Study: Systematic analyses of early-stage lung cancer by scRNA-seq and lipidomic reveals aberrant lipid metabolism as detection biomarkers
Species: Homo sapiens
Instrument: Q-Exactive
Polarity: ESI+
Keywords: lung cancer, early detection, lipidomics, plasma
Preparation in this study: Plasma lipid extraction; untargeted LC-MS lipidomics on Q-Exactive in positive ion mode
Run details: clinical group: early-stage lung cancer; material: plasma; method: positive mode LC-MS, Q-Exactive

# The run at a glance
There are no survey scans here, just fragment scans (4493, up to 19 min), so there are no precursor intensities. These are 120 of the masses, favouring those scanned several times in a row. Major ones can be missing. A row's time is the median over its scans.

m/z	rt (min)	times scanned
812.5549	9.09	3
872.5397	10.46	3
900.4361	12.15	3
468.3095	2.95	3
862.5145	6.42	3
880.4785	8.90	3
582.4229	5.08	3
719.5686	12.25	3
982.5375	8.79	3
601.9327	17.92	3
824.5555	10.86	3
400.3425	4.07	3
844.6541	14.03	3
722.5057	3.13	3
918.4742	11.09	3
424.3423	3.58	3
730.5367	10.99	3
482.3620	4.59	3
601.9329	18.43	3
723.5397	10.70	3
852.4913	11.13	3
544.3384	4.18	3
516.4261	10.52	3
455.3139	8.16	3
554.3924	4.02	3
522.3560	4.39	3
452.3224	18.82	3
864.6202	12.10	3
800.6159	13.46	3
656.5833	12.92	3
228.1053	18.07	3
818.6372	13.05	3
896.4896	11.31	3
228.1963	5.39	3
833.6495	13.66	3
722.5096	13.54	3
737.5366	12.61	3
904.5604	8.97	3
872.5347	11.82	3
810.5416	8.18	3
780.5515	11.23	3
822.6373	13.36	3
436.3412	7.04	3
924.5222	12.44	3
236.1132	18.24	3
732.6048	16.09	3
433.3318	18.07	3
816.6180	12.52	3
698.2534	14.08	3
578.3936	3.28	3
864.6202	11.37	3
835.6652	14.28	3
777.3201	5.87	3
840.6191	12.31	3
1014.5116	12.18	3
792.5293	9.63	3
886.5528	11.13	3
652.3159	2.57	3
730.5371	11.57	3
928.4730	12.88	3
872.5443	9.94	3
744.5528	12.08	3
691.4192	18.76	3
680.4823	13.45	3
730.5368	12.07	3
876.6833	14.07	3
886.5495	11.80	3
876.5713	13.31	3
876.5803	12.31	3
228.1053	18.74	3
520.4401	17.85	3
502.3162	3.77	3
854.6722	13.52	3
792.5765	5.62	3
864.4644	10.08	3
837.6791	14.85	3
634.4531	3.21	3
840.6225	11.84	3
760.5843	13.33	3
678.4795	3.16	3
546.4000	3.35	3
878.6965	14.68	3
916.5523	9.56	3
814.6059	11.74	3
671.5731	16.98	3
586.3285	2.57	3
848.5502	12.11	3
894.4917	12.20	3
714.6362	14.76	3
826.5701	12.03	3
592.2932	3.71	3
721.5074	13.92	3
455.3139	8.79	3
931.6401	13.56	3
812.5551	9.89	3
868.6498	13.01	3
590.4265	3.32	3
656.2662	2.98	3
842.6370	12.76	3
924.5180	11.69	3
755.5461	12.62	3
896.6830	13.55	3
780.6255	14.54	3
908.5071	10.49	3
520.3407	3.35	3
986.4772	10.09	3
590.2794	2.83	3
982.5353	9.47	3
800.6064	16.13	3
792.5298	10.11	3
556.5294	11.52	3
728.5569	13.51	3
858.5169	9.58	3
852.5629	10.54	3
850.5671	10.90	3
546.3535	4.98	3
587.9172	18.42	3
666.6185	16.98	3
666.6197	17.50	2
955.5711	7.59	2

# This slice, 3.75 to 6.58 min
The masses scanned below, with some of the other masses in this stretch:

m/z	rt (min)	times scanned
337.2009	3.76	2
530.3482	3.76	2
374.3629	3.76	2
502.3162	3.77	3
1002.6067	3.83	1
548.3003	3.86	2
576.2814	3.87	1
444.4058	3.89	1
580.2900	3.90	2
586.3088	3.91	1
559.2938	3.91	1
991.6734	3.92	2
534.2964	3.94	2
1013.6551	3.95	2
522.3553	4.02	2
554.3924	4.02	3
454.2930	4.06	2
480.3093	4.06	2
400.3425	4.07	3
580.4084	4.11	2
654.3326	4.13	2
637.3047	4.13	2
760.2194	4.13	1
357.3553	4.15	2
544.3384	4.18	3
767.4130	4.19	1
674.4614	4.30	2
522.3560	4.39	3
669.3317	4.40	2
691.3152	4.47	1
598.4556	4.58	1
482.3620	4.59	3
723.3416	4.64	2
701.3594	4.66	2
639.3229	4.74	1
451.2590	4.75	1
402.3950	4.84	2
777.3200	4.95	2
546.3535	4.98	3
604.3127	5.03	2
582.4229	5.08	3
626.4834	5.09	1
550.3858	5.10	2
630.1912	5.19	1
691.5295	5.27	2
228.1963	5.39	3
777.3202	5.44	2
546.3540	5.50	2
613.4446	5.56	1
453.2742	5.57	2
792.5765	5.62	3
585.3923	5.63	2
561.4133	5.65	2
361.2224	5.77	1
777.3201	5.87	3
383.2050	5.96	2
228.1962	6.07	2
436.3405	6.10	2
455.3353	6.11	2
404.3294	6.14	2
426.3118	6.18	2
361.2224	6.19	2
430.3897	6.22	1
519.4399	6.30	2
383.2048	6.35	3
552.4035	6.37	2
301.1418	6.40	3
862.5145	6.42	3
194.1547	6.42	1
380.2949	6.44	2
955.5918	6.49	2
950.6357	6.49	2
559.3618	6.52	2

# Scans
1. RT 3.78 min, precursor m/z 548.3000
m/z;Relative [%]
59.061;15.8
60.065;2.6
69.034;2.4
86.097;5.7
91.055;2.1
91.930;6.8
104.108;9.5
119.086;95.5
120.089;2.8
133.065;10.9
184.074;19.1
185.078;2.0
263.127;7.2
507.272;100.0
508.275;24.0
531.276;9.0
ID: Formula candidates: C22H42N7O9+ 0.55; C23H40F2N7O6+ 0.30; C25H46N3O8S+ 0.12. If C22H42N7O9+: assigned ions: 531.276 C22H39N6O9+, 133.065 C9H9O+, 119.086 C9H11+, 104.108 C5H14NO+, 86.097 C5H12N+, 59.061 C2H7N2+.

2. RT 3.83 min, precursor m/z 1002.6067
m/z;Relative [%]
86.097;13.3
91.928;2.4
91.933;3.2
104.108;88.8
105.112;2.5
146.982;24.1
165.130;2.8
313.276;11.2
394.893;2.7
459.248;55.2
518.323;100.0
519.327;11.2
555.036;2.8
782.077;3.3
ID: Low-mass fragments fit 104.108 C5H14NO+, 86.097 C5H12N+.

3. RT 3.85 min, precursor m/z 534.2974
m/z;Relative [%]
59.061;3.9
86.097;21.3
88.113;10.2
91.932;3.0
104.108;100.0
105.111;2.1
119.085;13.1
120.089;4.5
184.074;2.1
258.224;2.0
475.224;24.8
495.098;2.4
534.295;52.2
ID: Probably LPC 16:0, C24H50NO7P, as [M+K]+. Confidence 0.83.
Annotated peaks: 86.097: C5H12N+; 88.113: C5H14N+; 104.108: C5H14NO+; 119.085: C9H11+; 475.224: C21H41KO7P+; 534.295: C24H50KNO7P+ (precursor)

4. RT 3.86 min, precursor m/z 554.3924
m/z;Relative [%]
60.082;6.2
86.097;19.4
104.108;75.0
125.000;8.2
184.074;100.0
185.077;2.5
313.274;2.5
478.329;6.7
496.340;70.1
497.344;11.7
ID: Likely formula C26H53N2O7P ([M+NH4]+, ion C26H57N3O7P+). Confidence 0.72.
Annotated peaks: 60.082: C3H10N+; 86.097: C5H12N+; 104.108: C5H14NO+; 478.329: C24H49NO6P+; 496.340: C24H51NO7P+

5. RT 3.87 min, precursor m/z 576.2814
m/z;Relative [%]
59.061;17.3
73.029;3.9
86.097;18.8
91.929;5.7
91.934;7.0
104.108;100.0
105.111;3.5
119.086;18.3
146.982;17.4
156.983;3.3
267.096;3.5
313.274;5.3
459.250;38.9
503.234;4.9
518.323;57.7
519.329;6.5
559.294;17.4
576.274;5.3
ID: Low-mass fragments fit 104.108 C5H14NO+, 86.097 C5H12N+, 59.061 C2H7N2+.

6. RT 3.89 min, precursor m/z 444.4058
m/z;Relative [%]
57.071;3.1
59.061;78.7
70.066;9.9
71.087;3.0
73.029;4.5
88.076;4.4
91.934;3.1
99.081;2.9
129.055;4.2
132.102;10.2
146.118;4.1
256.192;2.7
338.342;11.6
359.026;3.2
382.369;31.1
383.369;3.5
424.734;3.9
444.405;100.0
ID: Low-mass fragments fit 88.076 C4H10NO+, 73.029 C3H5O2+, 70.066 C4H8N+, 59.061 C2H7N2+.

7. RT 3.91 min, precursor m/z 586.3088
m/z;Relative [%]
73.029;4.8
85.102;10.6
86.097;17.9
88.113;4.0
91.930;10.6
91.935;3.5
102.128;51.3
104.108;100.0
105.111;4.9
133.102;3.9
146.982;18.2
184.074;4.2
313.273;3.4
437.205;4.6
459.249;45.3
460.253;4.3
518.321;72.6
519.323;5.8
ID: Low-mass fragments fit 104.108 C5H14NO+, 102.128 C6H16N+, 86.097 C5H12N+, 85.102 C6H13+. Formula candidates: C25H48NO14+ 0.23.

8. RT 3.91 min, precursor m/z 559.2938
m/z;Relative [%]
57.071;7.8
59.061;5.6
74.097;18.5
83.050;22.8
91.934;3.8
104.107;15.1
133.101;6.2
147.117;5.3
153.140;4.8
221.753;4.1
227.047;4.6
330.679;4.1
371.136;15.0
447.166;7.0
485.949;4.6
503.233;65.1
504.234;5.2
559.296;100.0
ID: Neutral losses: C4H8 to 503.233. Low-mass fragments fit 153.140 C9H17N2+, 104.107 C5H14NO+, 74.097 C4H12N+, 59.061 C2H7N2+, 57.071 C4H9+.

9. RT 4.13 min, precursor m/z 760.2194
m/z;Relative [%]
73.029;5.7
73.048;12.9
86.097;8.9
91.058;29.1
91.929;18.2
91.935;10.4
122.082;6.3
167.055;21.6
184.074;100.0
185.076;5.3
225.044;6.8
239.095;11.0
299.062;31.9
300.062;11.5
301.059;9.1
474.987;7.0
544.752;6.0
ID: Low-mass fragments fit 122.082 C4H12NO3+, 86.097 C5H12N+, 73.029 C3H5O2+.

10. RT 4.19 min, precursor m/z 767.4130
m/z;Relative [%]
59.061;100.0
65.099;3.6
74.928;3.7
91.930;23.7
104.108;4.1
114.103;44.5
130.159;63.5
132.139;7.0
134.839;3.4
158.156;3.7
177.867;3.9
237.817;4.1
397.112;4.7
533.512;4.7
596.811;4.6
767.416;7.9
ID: Low-mass fragments fit 132.139 C7H18NO+, 130.159 C8H20N+, 59.061 C2H7N2+.

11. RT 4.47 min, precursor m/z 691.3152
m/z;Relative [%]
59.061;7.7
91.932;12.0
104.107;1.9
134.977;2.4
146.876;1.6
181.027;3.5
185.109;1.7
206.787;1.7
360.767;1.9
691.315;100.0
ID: Ion formula probably C34H54NaO9P2+. This ion alone may not settle the call.

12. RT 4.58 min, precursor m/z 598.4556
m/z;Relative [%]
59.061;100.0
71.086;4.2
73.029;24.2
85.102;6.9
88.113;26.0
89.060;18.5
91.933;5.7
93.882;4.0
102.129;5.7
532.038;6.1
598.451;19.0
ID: Low-mass fragments fit 102.129 C6H16N+, 89.060 C4H9O2+, 88.113 C5H14N+, 85.102 C6H13+, 73.029 C3H5O2+, 59.061 C2H7N2+.

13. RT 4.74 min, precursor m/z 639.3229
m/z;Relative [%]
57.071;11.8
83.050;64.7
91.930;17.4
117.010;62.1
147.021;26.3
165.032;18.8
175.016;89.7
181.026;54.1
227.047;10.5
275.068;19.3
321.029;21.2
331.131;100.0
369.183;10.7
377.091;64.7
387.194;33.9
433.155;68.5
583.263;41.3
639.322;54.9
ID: Neutral losses: C4H8 to 583.263. Low-mass fragments fit 57.071 C4H9+.

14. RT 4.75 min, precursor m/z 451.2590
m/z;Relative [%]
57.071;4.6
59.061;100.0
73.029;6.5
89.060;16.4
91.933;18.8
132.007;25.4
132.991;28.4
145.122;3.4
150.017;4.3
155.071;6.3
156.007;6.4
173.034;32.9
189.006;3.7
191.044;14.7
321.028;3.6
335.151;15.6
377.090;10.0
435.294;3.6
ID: Low-mass fragments fit 89.060 C4H9O2+, 73.029 C3H5O2+, 59.061 C2H7N2+.

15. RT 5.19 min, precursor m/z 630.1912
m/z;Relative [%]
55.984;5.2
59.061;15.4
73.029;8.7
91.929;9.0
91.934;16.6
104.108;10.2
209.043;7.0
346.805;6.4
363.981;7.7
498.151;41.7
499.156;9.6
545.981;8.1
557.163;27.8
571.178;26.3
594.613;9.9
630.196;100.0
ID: Neutral losses: C5H8O4 to 498.151. Low-mass fragments fit 104.108 C5H14NO+, 73.029 C3H5O2+, 59.061 C2H7N2+.

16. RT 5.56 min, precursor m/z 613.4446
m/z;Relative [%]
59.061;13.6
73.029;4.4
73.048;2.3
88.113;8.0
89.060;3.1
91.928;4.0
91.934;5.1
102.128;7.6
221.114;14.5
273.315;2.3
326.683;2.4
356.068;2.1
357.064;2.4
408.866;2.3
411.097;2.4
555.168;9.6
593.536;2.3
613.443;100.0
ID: Low-mass fragments fit 102.128 C6H16N+, 89.060 C4H9O2+, 88.113 C5H14N+, 73.029 C3H5O2+, 59.061 C2H7N2+.

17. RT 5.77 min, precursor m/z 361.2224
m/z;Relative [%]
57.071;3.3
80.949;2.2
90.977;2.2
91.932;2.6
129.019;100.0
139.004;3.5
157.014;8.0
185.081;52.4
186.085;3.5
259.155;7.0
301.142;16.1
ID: Likely Tributyl citrate, CCCCOC(=O)CC(O)(CC(=O)OCCCC)C(=O)OCCCC or a close isomer (C18H32O7, [M+H]+). Confidence 0.90. Likely class: Carboxylic acids and derivatives.
Possible structures for C18H32O7 [M+H]+ (probability): Tributyl citrate, CCCCOC(=O)CC(O)(CC(=O)OCCCC)C(=O)OCCCC 0.45; tris(2-methylpropyl) 2-hydroxypropane-1,2,3-tricarboxylate, CC(C)COC(=O)CC(O)(CC(=O)OCC(C)C)C(=O)OCC(C)C 0.05; none of these 0.50
Annotated peaks: 129.019: C5H5O4+; 157.014: C6H5O5+; 185.081: C9H13O4+; 259.155: C13H23O5+

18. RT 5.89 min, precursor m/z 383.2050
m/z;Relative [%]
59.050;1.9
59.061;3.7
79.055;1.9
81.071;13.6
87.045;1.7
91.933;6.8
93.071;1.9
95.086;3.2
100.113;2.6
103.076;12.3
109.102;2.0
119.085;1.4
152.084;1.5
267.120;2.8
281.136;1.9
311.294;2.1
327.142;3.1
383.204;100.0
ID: [M+Na]+ of C18H32O7; best candidate, uncertain: Tributyl citrate, CCCCOC(=O)CC(O)(CC(=O)OCCCC)C(=O)OCCCC. This ion alone may not settle the call. Confidence 0.63.
Annotated peaks: 59.050: C3H7O+; 79.055: C6H7+; 81.071: C6H9+; 87.045: C4H7O2+; 93.071: C7H9+; 95.086: C7H11+; 103.076: C5H11O2+; 109.102: C8H13+; 119.085: C9H11+; 267.120: C12H20NaO5+; 281.136: C13H22NaO5+; 327.142: C14H24NaO7+; 383.204: C18H32NaO7+ (precursor)

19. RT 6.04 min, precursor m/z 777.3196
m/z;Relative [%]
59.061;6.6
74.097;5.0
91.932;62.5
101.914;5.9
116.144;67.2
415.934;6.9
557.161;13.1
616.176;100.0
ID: Low-mass fragments fit 116.144 C7H18N+, 59.061 C2H7N2+.

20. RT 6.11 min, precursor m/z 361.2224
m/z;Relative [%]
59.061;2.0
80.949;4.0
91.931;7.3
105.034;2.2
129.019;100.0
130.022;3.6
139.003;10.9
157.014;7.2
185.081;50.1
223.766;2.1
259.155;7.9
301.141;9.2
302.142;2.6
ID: Likely Tributyl citrate, CCCCOC(=O)CC(O)(CC(=O)OCCCC)C(=O)OCCCC or a close isomer (C18H32O7, [M+H]+). Confidence 0.89. Likely class: Carboxylic acids and derivatives.
Possible structures for C18H32O7 [M+H]+ (probability): Tributyl citrate, CCCCOC(=O)CC(O)(CC(=O)OCCCC)C(=O)OCCCC 0.44; tris(2-methylpropyl) 2-hydroxypropane-1,2,3-tricarboxylate, CC(C)COC(=O)CC(O)(CC(=O)OCC(C)C)C(=O)OCC(C)C 0.05; none of these 0.51
Annotated peaks: 129.019: C5H5O4+; 157.014: C6H5O5+; 185.081: C9H13O4+; 259.155: C13H23O5+

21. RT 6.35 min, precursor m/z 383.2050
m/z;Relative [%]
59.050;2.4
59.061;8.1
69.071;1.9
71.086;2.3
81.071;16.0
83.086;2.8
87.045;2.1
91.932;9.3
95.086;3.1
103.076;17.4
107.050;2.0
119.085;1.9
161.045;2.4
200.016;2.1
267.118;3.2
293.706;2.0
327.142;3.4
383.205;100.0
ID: Likely Tributyl citrate, CCCCOC(=O)CC(O)(CC(=O)OCCCC)C(=O)OCCCC (C18H32O7, [M+Na]+). A better scan would help confirm this. Confidence 0.74.
Possible structures for C18H32O7 [M+Na]+ (probability): Tributyl citrate, CCCCOC(=O)CC(O)(CC(=O)OCCCC)C(=O)OCCCC 0.74; none of these 0.26
Annotated peaks: 59.050: C3H7O+; 69.071: C5H9+; 71.086: C5H11+; 81.071: C6H9+; 83.086: C6H11+; 87.045: C4H7O2+; 95.086: C7H11+; 103.076: C5H11O2+; 107.050: C7H7O+; 161.045: C6H9O5+; 327.142: C14H24NaO7+; 383.205: C18H32NaO7+ (precursor)

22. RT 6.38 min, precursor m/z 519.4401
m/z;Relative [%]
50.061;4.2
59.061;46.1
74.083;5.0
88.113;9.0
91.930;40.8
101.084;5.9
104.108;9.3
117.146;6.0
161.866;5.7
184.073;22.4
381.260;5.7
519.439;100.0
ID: Low-mass fragments fit 104.108 C5H14NO+, 88.113 C5H14N+, 59.061 C2H7N2+.

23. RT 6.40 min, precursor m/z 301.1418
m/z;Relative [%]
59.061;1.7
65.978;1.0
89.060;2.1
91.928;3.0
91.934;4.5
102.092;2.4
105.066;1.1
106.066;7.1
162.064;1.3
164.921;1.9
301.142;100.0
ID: Low-mass fragments fit 89.060 C4H9O2+, 59.061 C2H7N2+.

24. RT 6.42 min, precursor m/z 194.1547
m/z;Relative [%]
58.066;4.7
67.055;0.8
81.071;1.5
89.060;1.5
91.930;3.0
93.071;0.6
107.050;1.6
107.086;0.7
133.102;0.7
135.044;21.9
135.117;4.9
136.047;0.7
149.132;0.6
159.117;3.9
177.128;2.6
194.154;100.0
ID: Likely formula C12H19NO ([M+H]+, ion C12H20NO+).

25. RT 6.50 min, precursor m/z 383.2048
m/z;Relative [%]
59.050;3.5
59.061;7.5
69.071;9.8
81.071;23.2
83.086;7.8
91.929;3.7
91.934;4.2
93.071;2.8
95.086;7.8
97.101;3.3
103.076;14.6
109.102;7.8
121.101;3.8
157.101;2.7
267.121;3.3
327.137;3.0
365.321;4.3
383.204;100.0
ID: Likely Tributyl citrate, CCCCOC(=O)CC(O)(CC(=O)OCCCC)C(=O)OCCCC (C18H32O7, [M+Na]+). A better scan would help confirm this. Confidence 0.74.
Possible structures for C18H32O7 [M+Na]+ (probability): Tributyl citrate, CCCCOC(=O)CC(O)(CC(=O)OCCCC)C(=O)OCCCC 0.74; none of these 0.26
Annotated peaks: 59.050: C3H7O+; 69.071: C5H9+; 81.071: C6H9+; 83.086: C6H11+; 93.071: C7H9+; 95.086: C7H11+; 97.101: C7H13+; 103.076: C5H11O2+; 109.102: C8H13+; 121.101: C9H13+; 157.101: C12H13+; 267.121: C12H20NaO5+; 383.204: C18H32NaO7+ (precursor)

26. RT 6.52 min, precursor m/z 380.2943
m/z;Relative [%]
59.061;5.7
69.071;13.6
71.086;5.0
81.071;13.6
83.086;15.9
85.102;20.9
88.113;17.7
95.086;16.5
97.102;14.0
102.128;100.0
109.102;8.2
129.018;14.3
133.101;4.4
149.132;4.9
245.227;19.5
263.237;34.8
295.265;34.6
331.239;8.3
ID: Low-mass fragments fit 102.128 C6H16N+, 97.102 C7H13+, 95.086 C7H11+, 88.113 C5H14N+, 85.102 C6H13+, 83.086 C6H11+, 81.071 C6H9+, 69.071 C5H9+, 59.061 C2H7N2+.

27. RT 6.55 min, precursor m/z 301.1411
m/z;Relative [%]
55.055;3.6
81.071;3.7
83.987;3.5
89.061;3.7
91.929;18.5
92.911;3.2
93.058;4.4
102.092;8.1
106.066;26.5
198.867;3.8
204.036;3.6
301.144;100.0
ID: Low-mass fragments fit 89.061 C4H9O2+, 81.071 C6H9+, 55.055 C4H7+.

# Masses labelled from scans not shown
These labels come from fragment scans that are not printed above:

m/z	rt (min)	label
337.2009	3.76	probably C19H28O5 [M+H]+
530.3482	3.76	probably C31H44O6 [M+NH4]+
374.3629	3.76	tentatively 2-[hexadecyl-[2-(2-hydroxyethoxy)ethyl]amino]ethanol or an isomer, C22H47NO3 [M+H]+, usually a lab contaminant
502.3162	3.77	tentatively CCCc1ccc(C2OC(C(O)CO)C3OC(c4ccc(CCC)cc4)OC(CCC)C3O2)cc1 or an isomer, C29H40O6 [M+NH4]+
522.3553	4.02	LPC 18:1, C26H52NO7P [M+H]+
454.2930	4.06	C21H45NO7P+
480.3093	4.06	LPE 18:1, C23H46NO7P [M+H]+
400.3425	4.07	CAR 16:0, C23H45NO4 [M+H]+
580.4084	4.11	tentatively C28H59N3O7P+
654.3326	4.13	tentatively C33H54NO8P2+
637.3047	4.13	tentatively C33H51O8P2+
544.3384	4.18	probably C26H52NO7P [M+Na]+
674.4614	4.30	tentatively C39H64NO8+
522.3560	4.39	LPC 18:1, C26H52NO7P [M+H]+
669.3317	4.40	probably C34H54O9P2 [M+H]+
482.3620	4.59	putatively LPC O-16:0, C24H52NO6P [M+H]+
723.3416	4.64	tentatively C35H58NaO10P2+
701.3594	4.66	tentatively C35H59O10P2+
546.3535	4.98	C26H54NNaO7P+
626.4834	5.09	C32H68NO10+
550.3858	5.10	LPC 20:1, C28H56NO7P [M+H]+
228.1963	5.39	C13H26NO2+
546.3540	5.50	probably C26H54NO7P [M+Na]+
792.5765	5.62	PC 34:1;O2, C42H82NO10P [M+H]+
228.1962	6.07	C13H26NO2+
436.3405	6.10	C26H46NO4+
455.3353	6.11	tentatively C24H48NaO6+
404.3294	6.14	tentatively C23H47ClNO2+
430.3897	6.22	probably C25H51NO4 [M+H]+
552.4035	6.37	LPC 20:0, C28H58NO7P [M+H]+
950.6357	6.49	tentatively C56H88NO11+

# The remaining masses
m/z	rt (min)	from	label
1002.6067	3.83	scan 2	unknown
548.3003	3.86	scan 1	unknown
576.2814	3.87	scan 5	unknown
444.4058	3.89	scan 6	unknown
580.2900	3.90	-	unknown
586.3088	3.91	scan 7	unknown
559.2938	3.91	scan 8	unknown
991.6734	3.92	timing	probably [2M+H]+ of the molecule that gives 534.2964 (likely LPC 16:0)
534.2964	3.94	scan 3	likely LPC 16:0, C24H50NO7P [M+K]+
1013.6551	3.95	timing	probably [2M+Na]+ of the molecule that gives 534.2964 (likely LPC 16:0)
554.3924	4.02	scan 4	probably C26H53N2O7P [M+NH4]+
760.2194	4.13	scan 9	unknown
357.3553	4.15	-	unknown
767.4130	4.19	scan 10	unknown
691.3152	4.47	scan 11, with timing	probably [M+Na]+ of the molecule that gives 669.3317 (C34H54O9P2)
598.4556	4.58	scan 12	unknown
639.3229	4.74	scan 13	unknown
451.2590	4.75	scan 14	unknown
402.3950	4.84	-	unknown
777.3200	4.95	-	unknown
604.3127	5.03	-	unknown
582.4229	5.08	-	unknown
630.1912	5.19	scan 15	unknown
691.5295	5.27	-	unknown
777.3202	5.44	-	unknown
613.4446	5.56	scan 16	unknown
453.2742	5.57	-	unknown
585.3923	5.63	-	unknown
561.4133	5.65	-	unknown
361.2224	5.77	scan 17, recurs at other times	likely Tributyl citrate or an isomer, C18H32O7 [M+H]+, usually a lab contaminant (perhaps background, or a peak's tail)
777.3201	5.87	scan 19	unknown
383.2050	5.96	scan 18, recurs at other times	tentatively Tributyl citrate, C18H32O7 [M+Na]+, usually a lab contaminant (perhaps background, or a peak's tail)
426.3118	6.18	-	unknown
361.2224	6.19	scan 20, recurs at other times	likely Tributyl citrate or an isomer, C18H32O7 [M+H]+, usually a lab contaminant (perhaps background, or a peak's tail)
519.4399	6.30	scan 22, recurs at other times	unknown (perhaps background, or a peak's tail)
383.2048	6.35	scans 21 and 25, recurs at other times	likely Tributyl citrate, C18H32O7 [M+Na]+, usually a lab contaminant (perhaps background, or a peak's tail)
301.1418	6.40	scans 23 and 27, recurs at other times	unknown (perhaps background, or a peak's tail)
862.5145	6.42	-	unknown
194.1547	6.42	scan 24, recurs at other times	probably C12H19NO [M+H]+ (perhaps background, or a peak's tail)
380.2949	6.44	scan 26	unknown
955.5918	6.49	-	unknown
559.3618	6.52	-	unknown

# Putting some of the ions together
- At 3.94 min, 3 masses probably come from one molecule, likely LPC 16:0 (C24H50NO7P): 534.2964 [M+K]+, 991.6734 [2M+H]+ and 1013.6551 [2M+Na]+.
- At 4.40 min, 2 masses probably come from one molecule, C34H54O9P2: 669.3317 [M+H]+ and 691.3152 [M+Na]+.